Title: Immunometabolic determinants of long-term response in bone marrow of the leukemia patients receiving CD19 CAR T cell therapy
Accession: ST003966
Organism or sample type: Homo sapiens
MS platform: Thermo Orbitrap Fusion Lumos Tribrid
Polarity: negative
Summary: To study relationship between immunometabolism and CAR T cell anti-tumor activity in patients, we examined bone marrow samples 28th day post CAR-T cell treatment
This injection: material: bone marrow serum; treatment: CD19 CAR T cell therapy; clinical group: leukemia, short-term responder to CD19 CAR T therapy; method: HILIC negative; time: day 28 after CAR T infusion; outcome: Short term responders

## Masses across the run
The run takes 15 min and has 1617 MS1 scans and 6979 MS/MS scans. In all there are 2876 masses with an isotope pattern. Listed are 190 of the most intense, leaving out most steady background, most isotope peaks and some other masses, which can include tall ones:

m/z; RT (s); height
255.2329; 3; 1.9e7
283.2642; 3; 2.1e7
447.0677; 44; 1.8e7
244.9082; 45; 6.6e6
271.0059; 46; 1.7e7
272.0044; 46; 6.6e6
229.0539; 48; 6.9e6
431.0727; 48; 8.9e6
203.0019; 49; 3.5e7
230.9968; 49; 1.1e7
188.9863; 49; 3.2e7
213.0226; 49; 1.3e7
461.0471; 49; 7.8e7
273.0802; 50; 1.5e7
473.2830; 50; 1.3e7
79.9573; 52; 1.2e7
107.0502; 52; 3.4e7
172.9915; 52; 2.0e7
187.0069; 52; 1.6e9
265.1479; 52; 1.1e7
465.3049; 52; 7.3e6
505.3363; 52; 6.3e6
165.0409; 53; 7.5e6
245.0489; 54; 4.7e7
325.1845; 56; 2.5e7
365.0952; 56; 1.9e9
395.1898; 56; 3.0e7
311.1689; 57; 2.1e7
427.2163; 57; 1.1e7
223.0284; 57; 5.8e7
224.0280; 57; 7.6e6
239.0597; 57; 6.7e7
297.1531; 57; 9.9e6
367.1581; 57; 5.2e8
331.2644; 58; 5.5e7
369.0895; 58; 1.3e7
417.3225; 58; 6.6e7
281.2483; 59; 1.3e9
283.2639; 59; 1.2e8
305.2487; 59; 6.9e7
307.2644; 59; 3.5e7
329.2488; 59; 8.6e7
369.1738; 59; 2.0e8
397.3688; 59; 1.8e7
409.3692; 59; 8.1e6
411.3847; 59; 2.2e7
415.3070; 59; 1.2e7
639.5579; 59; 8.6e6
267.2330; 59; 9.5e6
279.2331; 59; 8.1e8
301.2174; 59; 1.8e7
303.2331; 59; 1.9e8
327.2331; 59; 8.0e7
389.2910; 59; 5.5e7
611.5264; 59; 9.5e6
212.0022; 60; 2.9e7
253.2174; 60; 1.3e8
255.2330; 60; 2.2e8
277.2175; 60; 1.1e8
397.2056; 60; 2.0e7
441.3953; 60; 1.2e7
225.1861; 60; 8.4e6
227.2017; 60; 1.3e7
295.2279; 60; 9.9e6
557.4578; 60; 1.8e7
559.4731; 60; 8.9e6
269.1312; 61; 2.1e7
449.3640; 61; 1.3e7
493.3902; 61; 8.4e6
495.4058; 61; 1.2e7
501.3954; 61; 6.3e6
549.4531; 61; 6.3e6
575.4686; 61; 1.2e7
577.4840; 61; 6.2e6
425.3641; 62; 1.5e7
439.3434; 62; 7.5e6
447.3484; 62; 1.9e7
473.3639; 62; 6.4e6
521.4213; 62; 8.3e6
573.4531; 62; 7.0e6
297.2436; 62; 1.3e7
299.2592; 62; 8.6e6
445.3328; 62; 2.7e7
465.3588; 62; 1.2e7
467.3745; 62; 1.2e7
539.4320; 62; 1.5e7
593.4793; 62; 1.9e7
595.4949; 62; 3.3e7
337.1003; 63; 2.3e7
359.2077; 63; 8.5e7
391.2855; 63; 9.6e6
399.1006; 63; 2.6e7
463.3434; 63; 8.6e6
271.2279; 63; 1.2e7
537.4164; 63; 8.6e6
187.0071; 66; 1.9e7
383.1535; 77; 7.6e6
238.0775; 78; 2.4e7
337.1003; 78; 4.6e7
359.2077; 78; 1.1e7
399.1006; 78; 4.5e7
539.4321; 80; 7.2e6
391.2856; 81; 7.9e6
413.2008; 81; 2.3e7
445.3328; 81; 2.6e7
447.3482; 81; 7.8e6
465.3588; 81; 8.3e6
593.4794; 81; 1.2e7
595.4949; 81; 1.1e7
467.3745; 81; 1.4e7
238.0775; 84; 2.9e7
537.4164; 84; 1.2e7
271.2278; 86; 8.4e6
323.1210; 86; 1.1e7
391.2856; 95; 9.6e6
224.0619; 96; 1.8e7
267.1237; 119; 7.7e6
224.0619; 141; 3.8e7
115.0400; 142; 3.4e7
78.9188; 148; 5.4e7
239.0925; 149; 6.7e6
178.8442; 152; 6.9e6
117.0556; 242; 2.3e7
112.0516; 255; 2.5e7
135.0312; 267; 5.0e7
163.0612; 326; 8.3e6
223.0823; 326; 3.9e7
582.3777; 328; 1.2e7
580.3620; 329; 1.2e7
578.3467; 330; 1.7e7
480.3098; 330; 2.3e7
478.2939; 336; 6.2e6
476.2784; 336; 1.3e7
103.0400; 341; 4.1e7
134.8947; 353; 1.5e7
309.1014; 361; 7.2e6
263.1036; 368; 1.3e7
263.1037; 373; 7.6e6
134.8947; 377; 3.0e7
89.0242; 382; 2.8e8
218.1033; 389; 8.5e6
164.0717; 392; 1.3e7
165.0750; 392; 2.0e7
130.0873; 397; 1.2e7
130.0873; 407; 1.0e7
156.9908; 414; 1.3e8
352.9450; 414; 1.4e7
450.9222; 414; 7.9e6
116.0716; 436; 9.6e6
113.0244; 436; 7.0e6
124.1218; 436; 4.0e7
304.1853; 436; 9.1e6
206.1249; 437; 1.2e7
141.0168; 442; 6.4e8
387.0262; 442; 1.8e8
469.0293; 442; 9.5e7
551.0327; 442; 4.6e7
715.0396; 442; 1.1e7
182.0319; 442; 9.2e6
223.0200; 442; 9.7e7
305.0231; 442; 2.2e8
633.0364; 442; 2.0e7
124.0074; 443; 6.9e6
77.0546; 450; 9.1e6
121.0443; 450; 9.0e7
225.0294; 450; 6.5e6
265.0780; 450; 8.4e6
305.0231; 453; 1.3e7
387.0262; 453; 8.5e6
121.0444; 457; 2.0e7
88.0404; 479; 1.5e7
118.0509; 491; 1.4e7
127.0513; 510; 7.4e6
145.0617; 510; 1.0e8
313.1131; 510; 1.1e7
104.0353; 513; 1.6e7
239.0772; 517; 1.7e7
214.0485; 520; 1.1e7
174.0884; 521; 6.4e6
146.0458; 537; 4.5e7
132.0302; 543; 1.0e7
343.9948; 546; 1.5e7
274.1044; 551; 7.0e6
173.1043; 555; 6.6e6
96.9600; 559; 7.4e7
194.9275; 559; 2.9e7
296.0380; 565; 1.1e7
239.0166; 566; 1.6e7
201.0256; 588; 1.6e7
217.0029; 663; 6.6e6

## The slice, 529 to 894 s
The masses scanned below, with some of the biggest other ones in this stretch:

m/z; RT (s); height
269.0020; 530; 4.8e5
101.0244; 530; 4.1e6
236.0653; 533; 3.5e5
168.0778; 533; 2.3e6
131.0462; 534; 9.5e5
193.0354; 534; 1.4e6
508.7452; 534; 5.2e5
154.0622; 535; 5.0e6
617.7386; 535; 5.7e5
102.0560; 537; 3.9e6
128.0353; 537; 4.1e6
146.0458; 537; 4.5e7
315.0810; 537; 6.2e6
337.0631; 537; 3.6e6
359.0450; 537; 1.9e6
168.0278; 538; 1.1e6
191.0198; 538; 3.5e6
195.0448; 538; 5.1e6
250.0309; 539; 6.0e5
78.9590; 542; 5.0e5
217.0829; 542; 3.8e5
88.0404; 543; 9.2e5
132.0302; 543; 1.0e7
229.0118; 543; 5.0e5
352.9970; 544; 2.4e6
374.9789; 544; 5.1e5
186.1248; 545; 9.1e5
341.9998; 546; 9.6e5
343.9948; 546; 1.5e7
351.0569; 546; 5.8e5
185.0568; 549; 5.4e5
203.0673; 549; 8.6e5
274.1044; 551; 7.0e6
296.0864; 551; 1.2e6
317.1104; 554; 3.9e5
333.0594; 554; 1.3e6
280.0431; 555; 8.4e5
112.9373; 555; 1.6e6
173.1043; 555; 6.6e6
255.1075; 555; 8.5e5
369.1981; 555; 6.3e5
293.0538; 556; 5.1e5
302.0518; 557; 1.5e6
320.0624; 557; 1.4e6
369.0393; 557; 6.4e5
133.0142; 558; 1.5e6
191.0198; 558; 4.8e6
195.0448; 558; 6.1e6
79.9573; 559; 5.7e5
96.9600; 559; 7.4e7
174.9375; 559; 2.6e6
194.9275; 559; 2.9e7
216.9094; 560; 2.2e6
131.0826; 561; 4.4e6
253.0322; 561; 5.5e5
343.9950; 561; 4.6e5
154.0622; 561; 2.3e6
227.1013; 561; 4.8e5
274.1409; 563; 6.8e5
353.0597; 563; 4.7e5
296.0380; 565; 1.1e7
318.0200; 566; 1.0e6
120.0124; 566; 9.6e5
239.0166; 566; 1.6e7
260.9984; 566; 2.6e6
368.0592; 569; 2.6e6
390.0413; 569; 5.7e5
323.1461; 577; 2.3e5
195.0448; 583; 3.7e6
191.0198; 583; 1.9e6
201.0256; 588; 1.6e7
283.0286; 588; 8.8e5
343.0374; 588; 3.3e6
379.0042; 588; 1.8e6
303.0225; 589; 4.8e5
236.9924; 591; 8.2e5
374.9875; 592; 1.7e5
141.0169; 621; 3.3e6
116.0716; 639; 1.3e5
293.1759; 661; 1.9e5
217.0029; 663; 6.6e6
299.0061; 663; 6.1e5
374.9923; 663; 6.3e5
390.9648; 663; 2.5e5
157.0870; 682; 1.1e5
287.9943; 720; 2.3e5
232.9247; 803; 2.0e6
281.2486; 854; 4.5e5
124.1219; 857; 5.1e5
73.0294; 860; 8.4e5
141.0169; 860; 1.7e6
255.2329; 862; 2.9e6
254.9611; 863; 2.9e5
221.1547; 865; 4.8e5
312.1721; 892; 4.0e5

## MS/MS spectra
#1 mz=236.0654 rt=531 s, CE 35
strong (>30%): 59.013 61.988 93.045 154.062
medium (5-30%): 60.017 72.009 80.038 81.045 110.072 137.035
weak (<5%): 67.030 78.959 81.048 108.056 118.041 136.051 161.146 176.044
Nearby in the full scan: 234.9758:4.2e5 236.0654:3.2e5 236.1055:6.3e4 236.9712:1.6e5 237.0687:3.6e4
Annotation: Composition C8H11N3NaO4-; not identified further. (p = 0.92). Likely class: Carboxylic acids and derivatives. This ion alone may not settle the call.
Fragment ions:
  154.062 = C6H8N3O2-
  137.035 = C6H5N2O2-
  136.051 = C6H6N3O-
  110.072 = C5H8N3-
  108.056 = C5H6N3-
  93.045 = C5H5N2-
  81.045 = C4H5N2-
  72.009 = C2H2NO2-
  67.030 = C3H3N2-
  59.013 = C2H3O2-

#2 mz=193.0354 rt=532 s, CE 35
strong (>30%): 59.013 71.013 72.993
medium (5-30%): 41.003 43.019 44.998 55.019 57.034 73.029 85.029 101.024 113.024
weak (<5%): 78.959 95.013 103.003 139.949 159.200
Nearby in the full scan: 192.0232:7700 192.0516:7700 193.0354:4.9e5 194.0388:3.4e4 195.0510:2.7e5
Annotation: Composition C6H9O7-; not identified further. (p = 1.00). Likely class: Organooxygen compounds.
Fragment ions:
  113.024 = C5H5O3-
  101.024 = C4H5O3-
  85.029 = C4H5O2-
  73.029 = C3H5O2-
  72.993 = C2HO3-
  71.013 = C3H3O2-
  59.013 = C2H3O2-
  57.034 = C3H5O-
  55.019 = C3H3O-
  44.998 = CHO2-
  43.019 = C2H3O-
  41.003 = C2HO-

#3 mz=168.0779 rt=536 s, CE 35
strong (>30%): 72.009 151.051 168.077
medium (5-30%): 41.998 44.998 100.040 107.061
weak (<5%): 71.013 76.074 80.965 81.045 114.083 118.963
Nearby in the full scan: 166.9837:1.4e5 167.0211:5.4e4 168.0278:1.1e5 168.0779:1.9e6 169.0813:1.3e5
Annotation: Composition C7H10N3O2-; not identified further. (p = 1.00). Likely class: Carboxylic acids and derivatives.
Fragment ions:
  168.077 = C7H10N3O2- (precursor)
  151.051 = C7H7N2O2-
  107.061 = C6H7N2-
  100.040 = C4H6NO2-
  72.009 = C2H2NO2-
  44.998 = CHO2-
  41.998 = CNO-

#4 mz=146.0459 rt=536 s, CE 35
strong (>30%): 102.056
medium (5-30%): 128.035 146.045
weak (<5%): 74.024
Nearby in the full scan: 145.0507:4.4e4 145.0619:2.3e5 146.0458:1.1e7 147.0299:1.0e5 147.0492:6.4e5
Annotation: Composition C5H8NO4-; not identified further. (p = 1.00). Likely class: Carboxylic acids and derivatives.
Fragment ions:
  146.045 = C5H8NO4- (precursor)
  128.035 = C5H6NO3-
  102.056 = C4H8NO2-

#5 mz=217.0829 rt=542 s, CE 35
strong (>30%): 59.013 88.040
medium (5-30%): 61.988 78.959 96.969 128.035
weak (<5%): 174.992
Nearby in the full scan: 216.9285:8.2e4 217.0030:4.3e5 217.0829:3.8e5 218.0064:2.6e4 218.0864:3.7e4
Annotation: Composition C8H13N2O5-; not identified further. (p = 0.92). Likely class: Carboxylic acids and derivatives.
Fragment ions:
  128.035 = C5H6NO3-
  88.040 = C3H6NO2-
  59.013 = C2H3O2-

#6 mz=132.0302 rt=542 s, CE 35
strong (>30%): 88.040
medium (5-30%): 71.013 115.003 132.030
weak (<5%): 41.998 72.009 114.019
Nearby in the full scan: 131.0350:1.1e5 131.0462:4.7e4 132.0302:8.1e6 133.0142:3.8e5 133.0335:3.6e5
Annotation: C4H7NO4, seen as [M-H]-; assigned to Aspartic acid, NC(CC(=O)O)C(=O)O. (p = 0.97). Likely class: Carboxylic acids and derivatives.
Fragment ions:
  132.030 = C4H6NO4- (precursor)
  115.003 = C4H3O4-
  88.040 = C3H6NO2-
  72.009 = C2H2NO2-
  71.013 = C3H3O2-
Structure candidates for C4H7NO4 [M-H]-, most likely first:
  Aspartic acid, NC(CC(=O)O)C(=O)O, p=97%
  something else, p=3%

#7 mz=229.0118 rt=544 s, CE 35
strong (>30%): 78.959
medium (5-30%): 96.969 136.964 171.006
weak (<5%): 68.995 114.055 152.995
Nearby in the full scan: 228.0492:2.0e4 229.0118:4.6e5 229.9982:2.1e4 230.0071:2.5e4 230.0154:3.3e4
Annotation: Ion C5H10O8P-, likely [M-H]- of C5H11O8P; structure open. (p = 0.94).
Fragment ions:
  171.006 = C3H8O6P-
  152.995 = C3H6O5P-
  136.964 = C2H2O5P-
  96.969 = H2O4P-
  78.959 = O3P-
Structure candidates for C5H11O8P [M-H]-, most likely first:
  Ribulose 5-phosphate, O=C(CO)C(O)C(O)COP(=O)(O)O, p=6%
  2-[2,3-dihydroxypropoxy(hydroxy)phosphoryl]oxyacetic acid, O=C(O)COP(=O)(O)OCC(O)CO, p=3%
  O=C(CO)OC(CO)COP(=O)(O)O (in silico), p=3%
  something else, p=88%

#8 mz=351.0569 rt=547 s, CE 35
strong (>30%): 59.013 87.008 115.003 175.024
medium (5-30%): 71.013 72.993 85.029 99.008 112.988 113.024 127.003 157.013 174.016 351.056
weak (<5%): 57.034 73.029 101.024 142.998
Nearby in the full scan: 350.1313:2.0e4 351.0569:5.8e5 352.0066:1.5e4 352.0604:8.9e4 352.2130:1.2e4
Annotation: Composition C12H15O12-; not identified further. (p = 1.00). Likely class: Dihydrofurans.
Fragment ions:
  351.056 = C12H15O12- (precursor)
  175.024 = C6H7O6-
  157.013 = C6H5O5-
  142.998 = C5H3O5-
  127.003 = C5H3O4-
  115.003 = C4H3O4-
  113.024 = C5H5O3-
  112.988 = C4HO4-
  99.008 = C4H3O3-
  87.008 = C3H3O3-
  85.029 = C4H5O2-
  72.993 = C2HO3-
  71.013 = C3H3O2-
  59.013 = C2H3O2-

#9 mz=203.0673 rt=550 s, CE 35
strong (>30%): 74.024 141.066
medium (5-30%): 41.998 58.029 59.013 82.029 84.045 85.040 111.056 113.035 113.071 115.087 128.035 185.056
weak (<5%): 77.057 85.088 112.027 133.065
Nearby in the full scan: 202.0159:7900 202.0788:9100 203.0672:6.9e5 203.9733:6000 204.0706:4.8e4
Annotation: [M-H]- of C7H12N2O5; a weak lead is NC(CCC(=O)O)C(=O)NCC(=O)O or something close to it. (p = 0.63). Likely class: Carboxylic acids and derivatives.
Fragment ions:
  185.056 = C7H9N2O4-
  141.066 = C6H9N2O2-
  128.035 = C5H6NO3-
  115.087 = C5H11N2O-
  113.071 = C5H9N2O-
  113.035 = C4H5N2O2-
  111.056 = C5H7N2O-
  85.040 = C3H5N2O-
  84.045 = C4H6NO-
  82.029 = C4H4NO-
  74.024 = C2H4NO2-
  59.013 = C2H3O2-
  58.029 = C2H4NO-
  41.998 = CNO-

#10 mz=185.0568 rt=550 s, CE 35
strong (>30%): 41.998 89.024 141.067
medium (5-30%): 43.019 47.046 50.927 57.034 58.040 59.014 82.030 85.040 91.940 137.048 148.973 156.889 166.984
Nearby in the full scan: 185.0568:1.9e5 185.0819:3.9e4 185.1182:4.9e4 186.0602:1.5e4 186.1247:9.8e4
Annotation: Appears at about the same time as scan 9, and the two masses fit one molecule, C7H12N2O5, as [M-H]- there and [M-H-H2O]- here. So this ion is probably C7H9N2O4-.
Fragment ions:
  141.067 = C6H9N2O2-
  89.024 = C3H5O3-
  85.040 = C3H5N2O-
  82.030 = C4H4NO-
  59.014 = C2H3O2-
  57.034 = C3H5O-
  43.019 = C2H3O-
  41.998 = CNO-

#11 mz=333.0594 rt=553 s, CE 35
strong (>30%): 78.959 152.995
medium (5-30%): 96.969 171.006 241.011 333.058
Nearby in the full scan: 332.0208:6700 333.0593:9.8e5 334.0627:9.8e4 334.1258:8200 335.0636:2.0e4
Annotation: Ion C9H18O11P-, likely [M-H]- of C9H19O11P; structure open. (p = 0.99).
Fragment ions:
  333.058 = C9H18O11P- (precursor)
  241.011 = C6H10O8P-
  171.006 = C3H8O6P-
  152.995 = C3H6O5P-
  96.969 = H2O4P-
  78.959 = O3P-
Structure candidates for C9H19O11P [M-H]-, most likely first:
  Glycerylphosphoinositol, O=P(O)(OCC(O)CO)OC1C(O)C(O)C(O)C(O)C1O, p=38%
  O=P(O)(OCC(O)CO)OC1OC(CO)C(O)C(O)C1O, p=5%
  O=P(O)(OC(CO)CO)OC1C(O)C(O)C(O)C(O)C1O (in silico), p=3%
  something else, p=54%

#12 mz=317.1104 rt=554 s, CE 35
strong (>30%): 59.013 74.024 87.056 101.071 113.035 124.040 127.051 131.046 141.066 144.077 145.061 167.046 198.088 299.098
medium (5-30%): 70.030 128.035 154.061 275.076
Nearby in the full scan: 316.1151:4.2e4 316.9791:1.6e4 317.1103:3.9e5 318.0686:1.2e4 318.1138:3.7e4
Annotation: Ion C11H17N4O7-, likely [M-H]- of C11H18N4O7; structure open. (p = 0.99).
Fragment ions:
  299.098 = C11H15N4O6-
  198.088 = C8H12N3O3-
  167.046 = C7H7N2O3-
  154.061 = C6H8N3O2-
  145.061 = C5H9N2O3-
  144.077 = C5H10N3O2-
  141.066 = C6H9N2O2-
  131.046 = C4H7N2O3-
  128.035 = C5H6NO3-
  127.051 = C5H7N2O2-
  124.040 = C6H6NO2-
  113.035 = C4H5N2O2-
  101.071 = C4H9N2O-
  87.056 = C3H7N2O-
  74.024 = C2H4NO2-
  70.030 = C3H4NO-
  59.013 = C2H3O2-
Structure candidates for C11H18N4O7 [M-H]-, most likely first:
  NC(CCC(=O)O)C(=O)NCC(=O)NCC(=O)NCC(=O)O (in silico), p=15%
  something else, p=85%

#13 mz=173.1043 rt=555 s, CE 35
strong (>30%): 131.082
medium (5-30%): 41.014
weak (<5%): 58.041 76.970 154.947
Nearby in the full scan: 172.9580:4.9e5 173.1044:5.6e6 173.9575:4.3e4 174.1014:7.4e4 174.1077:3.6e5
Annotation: Composition C6H13N4O2-; not identified further. (p = 1.00). Likely class: Carboxylic acids and derivatives.
Fragment ions:
  131.082 = C5H11N2O2-

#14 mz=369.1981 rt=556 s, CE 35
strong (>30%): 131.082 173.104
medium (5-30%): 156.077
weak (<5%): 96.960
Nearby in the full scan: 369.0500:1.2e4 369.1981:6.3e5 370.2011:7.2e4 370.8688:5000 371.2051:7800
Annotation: Elutes with scan 13, and the two masses fit one molecule, C6H14N4O2, as [M-H]- there and [2M+Na-2H]- here. That would make the ion C12H26N8NaO4-.
Fragment ions:
  173.104 = C6H13N4O2-
  156.077 = C6H10N3O2-
  131.082 = C5H11N2O2-

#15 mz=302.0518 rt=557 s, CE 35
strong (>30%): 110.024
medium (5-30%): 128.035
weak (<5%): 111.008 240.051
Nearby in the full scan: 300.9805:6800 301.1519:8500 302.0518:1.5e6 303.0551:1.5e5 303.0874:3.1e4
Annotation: Ion C11H12NO9-, likely [M-H]- of C11H13NO9; structure open. (p = 0.98). Likely class: Carboxylic acids and derivatives.
Fragment ions:
  128.035 = C5H6NO3-
  110.024 = C5H4NO2-
Structure candidates for C11H13NO9 [M-H]-, most likely first:
  O=C(O)CCC(C(=O)O)N1C(=O)CC(O)(CC(=O)O)C1=O, p=12%
  O=C(O)C=C(CC(=O)NC(CCC(=O)O)C(=O)O)C(=O)O (in silico), p=11%
  something else, p=77%

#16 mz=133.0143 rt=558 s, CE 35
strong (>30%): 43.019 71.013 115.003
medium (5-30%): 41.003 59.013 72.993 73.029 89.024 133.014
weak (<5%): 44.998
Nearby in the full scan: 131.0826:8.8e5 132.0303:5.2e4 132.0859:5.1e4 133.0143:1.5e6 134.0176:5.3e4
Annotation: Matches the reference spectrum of Malic acid. Formula C4H6O5, ion [M-H]-, structure O=C(O)CC(O)C(=O)O. Compound class: Organic acids and derivatives > Hydroxy acids and derivatives.
Fragment ions:
  133.014 = C4H5O5- (precursor)
  115.003 = C4H3O4-
  89.024 = C3H5O3-
  72.993 = C2HO3-
  71.013 = C3H3O2-
  59.013 = C2H3O2- acetate or sugar cross-ring ion
  44.998 = CHO2-
  43.019 = C2H3O-
  41.003 = C2HO-

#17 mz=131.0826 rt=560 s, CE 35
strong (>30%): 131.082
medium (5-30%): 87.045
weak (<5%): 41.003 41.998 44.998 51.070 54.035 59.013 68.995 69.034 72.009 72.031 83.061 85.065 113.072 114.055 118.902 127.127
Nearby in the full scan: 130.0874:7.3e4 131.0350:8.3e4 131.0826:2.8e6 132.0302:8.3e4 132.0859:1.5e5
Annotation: Composition C5H11N2O2-; not identified further. (p = 1.00).
Fragment ions:
  131.082 = C5H11N2O2- (precursor)
  114.055 = C5H8NO2-
  113.072 = C5H9N2O-
  87.045 = C4H7O2-
  83.061 = C4H7N2-
  72.009 = C2H2NO2-
  69.034 = C4H5O-
  59.013 = C2H3O2-
  54.035 = C3H4N-
  44.998 = CHO2-
  41.998 = CNO-
  41.003 = C2HO-

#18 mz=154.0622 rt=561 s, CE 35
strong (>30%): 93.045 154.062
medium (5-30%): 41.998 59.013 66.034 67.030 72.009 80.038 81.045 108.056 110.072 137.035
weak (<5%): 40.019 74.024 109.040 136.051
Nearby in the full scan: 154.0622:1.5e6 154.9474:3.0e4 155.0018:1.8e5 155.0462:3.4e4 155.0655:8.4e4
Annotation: Neutral formula C6H9N3O2 ([M-H]-); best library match histidine, SMILES NC(Cc1cnc[nH]1)C(=O)O. Class: Organic acids and derivatives > Carboxylic acids and derivatives.
Fragment ions:
  154.062 = C6H8N3O2- (precursor)
  137.035 = C6H5N2O2-
  136.051 = C6H6N3O-
  110.072 = C5H8N3-
  109.040 = C5H5N2O-
  108.056 = C5H6N3-
  93.045 = C5H5N2-
  81.045 = C4H5N2- (*Cc1cnc[nH]1)
  80.038 = C4H4N2-•
  74.024 = C2H4NO2- glycinate
  72.009 = C2H2NO2-
  67.030 = C3H3N2-
  66.034 = C4H4N-

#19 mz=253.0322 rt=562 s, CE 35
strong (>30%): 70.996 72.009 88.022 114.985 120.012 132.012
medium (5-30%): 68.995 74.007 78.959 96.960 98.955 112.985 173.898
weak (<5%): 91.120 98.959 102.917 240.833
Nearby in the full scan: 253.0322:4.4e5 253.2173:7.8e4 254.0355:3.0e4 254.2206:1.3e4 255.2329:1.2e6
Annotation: Composition C7H13N2O4S2-; not identified further. (p = 1.00). Likely class: Carboxylic acids and derivatives.
Fragment ions:
  132.012 = C4H6NO2S-
  120.012 = C3H6NO2S-
  114.985 = C4H3O2S-
  96.960 = HO4S-
  88.022 = C3H6NS-
  74.007 = C2H4NS-
  72.009 = C2H2NO2-
  70.996 = C3H3S-

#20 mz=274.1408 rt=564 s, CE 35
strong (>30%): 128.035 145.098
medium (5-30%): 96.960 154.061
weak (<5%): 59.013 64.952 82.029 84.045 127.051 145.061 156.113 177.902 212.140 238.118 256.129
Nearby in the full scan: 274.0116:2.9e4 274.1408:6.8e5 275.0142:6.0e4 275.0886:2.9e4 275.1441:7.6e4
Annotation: Composition C11H20N3O5-; not identified further. (p = 1.00). Likely class: Carboxylic acids and derivatives.
Fragment ions:
  212.140 = C10H18N3O2-
  154.061 = C6H8N3O2-
  145.098 = C6H13N2O2-
  128.035 = C5H6NO3-
  127.051 = C5H7N2O2-
  82.029 = C4H4NO-

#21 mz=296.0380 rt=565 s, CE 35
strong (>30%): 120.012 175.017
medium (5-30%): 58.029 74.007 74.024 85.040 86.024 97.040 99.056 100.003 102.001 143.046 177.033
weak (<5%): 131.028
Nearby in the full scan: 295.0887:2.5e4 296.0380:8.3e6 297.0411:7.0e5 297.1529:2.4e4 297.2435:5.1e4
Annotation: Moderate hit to Cystinylglycine, NC(CSSCC(N)C(=O)NCC(=O)O)C(=O)O; C8H15N3O5S2 as [M-H]-. The formula is firmer than the structure. Compound class: Organic acids and derivatives / Carboxylic acids and derivatives.
Fragment ions:
  177.033 = C5H9N2O3S-
  175.017 = C5H7N2O3S-
  143.046 = C5H7N2O3-
  120.012 = C3H6NO2S-
  102.001 = C3H4NOS-
  100.003 = C3H2NO3-
  97.040 = C4H5N2O-
  86.024 = C3H4NO2-
  85.040 = C3H5N2O-
  74.007 = C2H4NS-

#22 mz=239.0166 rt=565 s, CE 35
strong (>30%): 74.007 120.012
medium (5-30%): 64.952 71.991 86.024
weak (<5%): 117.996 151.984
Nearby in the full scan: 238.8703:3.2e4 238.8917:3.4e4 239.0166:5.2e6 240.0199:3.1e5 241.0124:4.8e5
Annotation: [M-H]- of Cystine (C6H12N2O4S2); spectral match. NC(CSSCC(N)C(=O)O)C(=O)O. Compound class: Organic acids and derivatives / Carboxylic acids and derivatives.
Fragment ions:
  151.984 = C3H6NO2S2-
  120.012 = C3H6NO2S-
  117.996 = C3H4NO2S-
  86.024 = C3H4NO2-
  74.007 = C2H4NS-
  71.991 = C2H2NS-
  64.952 = HS2-

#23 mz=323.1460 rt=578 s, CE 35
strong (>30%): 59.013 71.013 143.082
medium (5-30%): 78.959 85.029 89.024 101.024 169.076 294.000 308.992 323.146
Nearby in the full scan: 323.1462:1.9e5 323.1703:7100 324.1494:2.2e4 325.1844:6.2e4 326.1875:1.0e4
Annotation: Composition C12H23N2O8-; not identified further. (p = 0.99).
Fragment ions:
  323.146 = C12H23N2O8- (precursor)
  169.076 = C11H9N2-
  143.082 = C6H11N2O2-
  101.024 = C4H5O3-
  89.024 = C3H5O3-
  85.029 = C4H5O2-
  71.013 = C3H3O2-
  59.013 = C2H3O2-

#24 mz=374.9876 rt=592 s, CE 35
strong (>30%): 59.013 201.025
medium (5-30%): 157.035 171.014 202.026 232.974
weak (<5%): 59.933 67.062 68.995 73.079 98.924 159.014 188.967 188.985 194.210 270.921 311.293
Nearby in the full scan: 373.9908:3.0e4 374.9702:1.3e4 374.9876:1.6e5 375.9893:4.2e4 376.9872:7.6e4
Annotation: Formula only (level 4): C9H12O14S, [M-H]-.
Fragment ions:
  232.974 = C7H5O7S-
  59.013 = C2H3O2-

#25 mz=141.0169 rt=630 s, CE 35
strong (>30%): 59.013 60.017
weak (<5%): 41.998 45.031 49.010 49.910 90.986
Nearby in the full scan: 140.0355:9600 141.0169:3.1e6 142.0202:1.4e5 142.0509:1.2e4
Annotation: Composition C4H6NaO4-; not identified further. This ion alone may not settle the call. (p = 0.91).
Fragment ions:
  59.013 = C2H3O2-

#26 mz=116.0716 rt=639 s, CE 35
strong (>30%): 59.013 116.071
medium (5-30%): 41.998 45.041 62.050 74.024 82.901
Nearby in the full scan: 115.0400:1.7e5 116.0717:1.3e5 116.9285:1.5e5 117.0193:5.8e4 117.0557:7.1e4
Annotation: Ion C5H10NO2-, likely [M-H]- of C5H11NO2; structure open. (p = 0.97).
Fragment ions:
  116.071 = C5H10NO2- (precursor)
  74.024 = C2H4NO2-
  59.013 = C2H3O2-
  41.998 = CNO-

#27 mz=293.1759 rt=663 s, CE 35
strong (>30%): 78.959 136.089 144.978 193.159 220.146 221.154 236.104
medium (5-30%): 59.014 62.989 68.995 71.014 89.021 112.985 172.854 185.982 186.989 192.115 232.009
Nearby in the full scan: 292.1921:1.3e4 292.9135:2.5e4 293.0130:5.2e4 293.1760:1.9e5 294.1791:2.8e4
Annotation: Ion C17H25O4-, likely [M-H]- of C17H26O4; structure open. (p = 0.95).
Fragment ions:
  236.104 = C13H16O4-•
  221.154 = C14H21O2-
  220.146 = C14H20O2-•
  193.159 = C13H21O-
  192.115 = C12H16O2-•
  136.089 = C9H12O-•
  71.014 = C3H3O2-
  59.014 = C2H3O2-
Structure candidates for C17H26O4 [M-H]-, most likely first:
  CC(C)(C)C1=CC(O)(CCC(=O)O)C=C(C(C)(C)C)C1=O, p=26%
  2-(3,5-ditert-butyl-4-hydroxyphenoxy)propanoic acid, CC(Oc1cc(C(C)(C)C)c(O)c(C(C)(C)C)c1)C(=O)O, p=3%
  something else, p=71%

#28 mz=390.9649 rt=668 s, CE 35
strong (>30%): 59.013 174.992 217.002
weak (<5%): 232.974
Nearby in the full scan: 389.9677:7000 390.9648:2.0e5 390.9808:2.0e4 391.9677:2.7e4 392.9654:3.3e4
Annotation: By mass alone: 59.013 C2H3O2-. Tentative formulas, best first: C12H6Cl2FN4O6-, score 0.11. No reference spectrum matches.

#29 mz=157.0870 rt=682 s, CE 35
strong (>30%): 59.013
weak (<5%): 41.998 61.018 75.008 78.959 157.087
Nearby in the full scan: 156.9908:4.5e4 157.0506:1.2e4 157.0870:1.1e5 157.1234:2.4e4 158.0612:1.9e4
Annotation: Ion C8H13O3-, likely [M-H]- of C8H14O3; structure open. (p = 0.97).
Fragment ions:
  157.087 = C8H13O3- (precursor)
  59.013 = C2H3O2-

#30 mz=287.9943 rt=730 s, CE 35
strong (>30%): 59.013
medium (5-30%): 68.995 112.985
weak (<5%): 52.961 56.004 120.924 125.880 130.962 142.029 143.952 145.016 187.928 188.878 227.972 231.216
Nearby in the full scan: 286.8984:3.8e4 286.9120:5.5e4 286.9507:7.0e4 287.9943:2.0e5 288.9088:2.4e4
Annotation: By mass alone: 59.013 C2H3O2-. Tentative formulas, best first: C8H8N3O5P2-, score 0.32. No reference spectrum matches.

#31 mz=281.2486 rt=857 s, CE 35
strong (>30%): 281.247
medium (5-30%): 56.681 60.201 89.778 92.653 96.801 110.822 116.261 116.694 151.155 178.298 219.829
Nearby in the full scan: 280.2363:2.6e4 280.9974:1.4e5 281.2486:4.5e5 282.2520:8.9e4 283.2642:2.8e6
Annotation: Ion formula probably C18H33O2-. A better scan would help confirm this.

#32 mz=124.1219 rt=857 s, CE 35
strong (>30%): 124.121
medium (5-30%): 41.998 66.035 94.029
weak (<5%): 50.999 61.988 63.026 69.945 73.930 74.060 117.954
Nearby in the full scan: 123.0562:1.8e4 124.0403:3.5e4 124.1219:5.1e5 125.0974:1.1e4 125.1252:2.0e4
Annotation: No formula scored well. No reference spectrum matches.

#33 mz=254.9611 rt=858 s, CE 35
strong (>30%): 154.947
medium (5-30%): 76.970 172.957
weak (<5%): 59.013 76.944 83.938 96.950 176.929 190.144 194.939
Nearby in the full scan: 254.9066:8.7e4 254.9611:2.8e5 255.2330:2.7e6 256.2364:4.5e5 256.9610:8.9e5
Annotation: Likely inorganic or metal-containing ion. (p = 0.80) The spectrum may be mixed.

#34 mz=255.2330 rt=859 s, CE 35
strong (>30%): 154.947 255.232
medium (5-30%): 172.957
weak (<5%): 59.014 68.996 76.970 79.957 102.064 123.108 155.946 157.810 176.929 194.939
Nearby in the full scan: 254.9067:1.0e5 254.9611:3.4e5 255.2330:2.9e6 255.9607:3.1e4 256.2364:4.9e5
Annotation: Composition C16H31O2-; not identified further.

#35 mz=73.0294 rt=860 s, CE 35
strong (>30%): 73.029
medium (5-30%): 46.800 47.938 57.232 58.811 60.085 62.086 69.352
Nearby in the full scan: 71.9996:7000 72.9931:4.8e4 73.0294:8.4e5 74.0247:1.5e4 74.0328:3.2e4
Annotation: Ion formula probably C3H5O2-.

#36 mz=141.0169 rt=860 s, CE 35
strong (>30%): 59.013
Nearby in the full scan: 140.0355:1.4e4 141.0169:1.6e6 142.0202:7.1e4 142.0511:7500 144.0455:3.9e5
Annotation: Reads as salt cluster ion (C4H6O4Na-). (p = 0.97)

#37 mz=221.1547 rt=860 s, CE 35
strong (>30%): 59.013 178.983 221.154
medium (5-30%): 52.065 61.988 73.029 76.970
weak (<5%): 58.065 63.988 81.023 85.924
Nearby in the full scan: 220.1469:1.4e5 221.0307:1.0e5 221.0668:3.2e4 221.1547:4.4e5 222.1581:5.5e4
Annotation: Ion formula probably C14H21O2-. The call may need more than this one scan.

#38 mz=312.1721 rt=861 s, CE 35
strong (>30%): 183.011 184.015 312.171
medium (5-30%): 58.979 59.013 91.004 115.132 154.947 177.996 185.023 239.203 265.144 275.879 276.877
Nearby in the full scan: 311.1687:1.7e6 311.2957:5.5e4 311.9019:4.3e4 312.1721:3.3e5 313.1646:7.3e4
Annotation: Composition C17H27O3S-; not identified further. The selected precursor is its M+1 isotope peak.

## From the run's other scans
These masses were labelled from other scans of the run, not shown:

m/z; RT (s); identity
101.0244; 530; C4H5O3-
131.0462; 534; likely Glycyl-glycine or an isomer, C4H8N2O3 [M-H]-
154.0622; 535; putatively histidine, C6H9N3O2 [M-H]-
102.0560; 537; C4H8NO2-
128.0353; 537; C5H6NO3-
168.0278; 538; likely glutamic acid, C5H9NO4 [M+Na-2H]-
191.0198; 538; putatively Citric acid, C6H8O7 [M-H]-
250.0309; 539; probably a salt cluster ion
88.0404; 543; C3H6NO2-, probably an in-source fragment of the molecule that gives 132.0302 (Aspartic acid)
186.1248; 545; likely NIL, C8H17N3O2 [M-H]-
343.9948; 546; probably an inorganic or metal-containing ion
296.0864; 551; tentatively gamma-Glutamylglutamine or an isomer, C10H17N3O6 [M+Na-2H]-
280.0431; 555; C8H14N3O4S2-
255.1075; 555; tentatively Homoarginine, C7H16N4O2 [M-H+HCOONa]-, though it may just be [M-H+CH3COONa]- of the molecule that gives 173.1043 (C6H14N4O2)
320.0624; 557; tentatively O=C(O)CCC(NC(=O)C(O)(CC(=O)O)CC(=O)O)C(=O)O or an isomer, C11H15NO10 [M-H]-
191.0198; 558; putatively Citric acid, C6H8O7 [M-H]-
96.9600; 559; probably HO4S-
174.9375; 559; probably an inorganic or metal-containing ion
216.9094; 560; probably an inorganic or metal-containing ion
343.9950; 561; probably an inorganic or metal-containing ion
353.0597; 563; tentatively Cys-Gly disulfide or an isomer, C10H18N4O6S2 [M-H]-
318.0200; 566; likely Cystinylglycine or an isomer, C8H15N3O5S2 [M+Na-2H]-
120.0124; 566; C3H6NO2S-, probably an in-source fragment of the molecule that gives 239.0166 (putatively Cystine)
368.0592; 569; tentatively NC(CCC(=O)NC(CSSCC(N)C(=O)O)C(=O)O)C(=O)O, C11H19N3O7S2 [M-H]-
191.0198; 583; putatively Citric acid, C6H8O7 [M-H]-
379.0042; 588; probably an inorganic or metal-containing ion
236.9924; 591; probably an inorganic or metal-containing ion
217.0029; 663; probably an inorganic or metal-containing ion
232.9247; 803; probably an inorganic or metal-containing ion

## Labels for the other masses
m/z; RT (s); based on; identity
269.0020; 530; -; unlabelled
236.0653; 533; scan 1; probably C8H11N3NaO4-
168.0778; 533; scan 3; C7H10N3O2-
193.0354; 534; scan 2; C6H9O7-
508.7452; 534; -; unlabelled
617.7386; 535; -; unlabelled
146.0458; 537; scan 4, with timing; probably [M-H]- of the molecule that gives 168.0278 (likely glutamic acid)
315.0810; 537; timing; probably [2M+Na-2H]- of the molecule that gives 168.0278 (likely glutamic acid)
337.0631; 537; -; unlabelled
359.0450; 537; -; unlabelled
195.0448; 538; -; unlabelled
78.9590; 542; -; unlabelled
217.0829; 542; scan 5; C8H13N2O5-
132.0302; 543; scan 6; Aspartic acid, C4H7NO4 [M-H]-
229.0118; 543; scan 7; probably C5H11O8P [M-H]-
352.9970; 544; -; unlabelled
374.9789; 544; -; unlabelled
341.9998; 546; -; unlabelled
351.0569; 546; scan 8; C12H15O12-
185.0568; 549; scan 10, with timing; probably [M-H-H2O]- of the molecule that gives 203.0673 (tentatively NC(CCC(=O)O)C(=O)NCC(=O)O or an isomer)
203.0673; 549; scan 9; tentatively NC(CCC(=O)O)C(=O)NCC(=O)O or an isomer, C7H12N2O5 [M-H]-
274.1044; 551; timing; probably [M-H]- of the molecule that gives 296.0864 (tentatively gamma-Glutamylglutamine or an isomer)
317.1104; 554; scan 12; probably C11H18N4O7 [M-H]-
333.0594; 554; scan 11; probably C9H19O11P [M-H]-
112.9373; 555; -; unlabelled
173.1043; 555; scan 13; C6H13N4O2-, which with 369.1981 fits [M-H]- of C6H14N4O2
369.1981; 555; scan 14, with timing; probably [2M+Na-2H]- of the molecule that gives 173.1043 (C6H14N4O2)
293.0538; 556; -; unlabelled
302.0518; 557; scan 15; probably C11H13NO9 [M-H]-
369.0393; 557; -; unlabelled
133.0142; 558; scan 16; putatively Malic acid, C4H6O5 [M-H]-
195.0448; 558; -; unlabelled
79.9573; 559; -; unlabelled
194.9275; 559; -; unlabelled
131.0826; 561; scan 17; C5H11N2O2-
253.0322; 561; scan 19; C7H13N2O4S2-
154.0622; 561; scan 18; putatively histidine, C6H9N3O2 [M-H]-
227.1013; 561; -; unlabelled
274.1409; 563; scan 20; C11H20N3O5-
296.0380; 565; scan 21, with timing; probably [M-H]- of the molecule that gives 318.0200 (likely Cystinylglycine or an isomer)
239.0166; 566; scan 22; putatively Cystine, C6H12N2O4S2 [M-H]-
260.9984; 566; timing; probably [M+Na-2H]- of the molecule that gives 239.0166 (putatively Cystine)
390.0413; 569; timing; probably [M+Na-2H]- of the molecule that gives 368.0592 (tentatively NC(CCC(=O)NC(CSSCC(N)C(=O)O)C(=O)O)C(=O)O)
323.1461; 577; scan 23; C12H23N2O8-
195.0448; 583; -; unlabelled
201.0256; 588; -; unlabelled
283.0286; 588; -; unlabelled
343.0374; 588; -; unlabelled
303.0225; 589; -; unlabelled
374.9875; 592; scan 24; probably C9H12O14S [M-H]-
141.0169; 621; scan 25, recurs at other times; probably C4H6NaO4- (perhaps background, or a peak's tail)
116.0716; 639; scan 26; probably C5H11NO2 [M-H]-
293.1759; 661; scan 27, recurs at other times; probably C17H26O4 [M-H]- (perhaps background, or a peak's tail)
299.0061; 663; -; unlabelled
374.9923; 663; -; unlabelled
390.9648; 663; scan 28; unlabelled
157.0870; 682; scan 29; probably C8H14O3 [M-H]-
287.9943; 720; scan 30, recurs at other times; unlabelled (perhaps background, or a peak's tail)
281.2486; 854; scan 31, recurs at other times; tentatively C18H33O2- (perhaps background, or a peak's tail)
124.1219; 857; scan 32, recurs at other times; unlabelled (perhaps background, or a peak's tail)
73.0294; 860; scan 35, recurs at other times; tentatively C3H5O2- (perhaps background, or a peak's tail)
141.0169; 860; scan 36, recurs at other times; probably a salt cluster ion (perhaps background, or a peak's tail)
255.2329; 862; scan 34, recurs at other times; probably C16H31O2- (perhaps background, or a peak's tail)
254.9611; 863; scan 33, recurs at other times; probably an inorganic or metal-containing ion (perhaps background, or a peak's tail)
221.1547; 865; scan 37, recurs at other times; tentatively C14H21O2- (perhaps background, or a peak's tail)
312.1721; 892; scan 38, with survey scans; probably an isotope peak of 311.1687

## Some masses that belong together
- At 538 s, 3 masses probably come from one molecule, likely glutamic acid (C5H9NO4): 168.0278 [M+Na-2H]-, 146.0458 [M-H]- and 315.0810 [2M+Na-2H]-.
- At 543 s, 2 masses probably come from one molecule, Aspartic acid (C4H7NO4): 132.0302 [M-H]- and 88.0404 fragment.
- At 549 s, 2 masses probably come from one molecule, tentatively NC(CCC(=O)O)C(=O)NCC(=O)O or an isomer (C7H12N2O5): 203.0673 [M-H]- and 185.0568 [M-H-H2O]-.
- At 551 s, 2 masses probably come from one molecule, tentatively gamma-Glutamylglutamine or an isomer (C10H17N3O6): 296.0864 [M+Na-2H]- and 274.1044 [M-H]-.
- At 555 s, 2 masses probably come from one molecule, C6H14N4O2: 173.1043 [M-H]- and 369.1981 [2M+Na-2H]-.
- At 566 s, 2 masses probably come from one molecule, likely Cystinylglycine or an isomer (C8H15N3O5S2): 318.0200 [M+Na-2H]- and 296.0380 [M-H]-.
- At 566 s, 3 masses probably come from one molecule, putatively Cystine (C6H12N2O4S2): 239.0166 [M-H]-, 260.9984 [M+Na-2H]- and 120.0124 fragment.
- At 569 s, 2 masses probably come from one molecule, tentatively NC(CCC(=O)NC(CSSCC(N)C(=O)O)C(=O)O)C(=O)O (C11H19N3O7S2): 368.0592 [M-H]- and 390.0413 [M+Na-2H]-.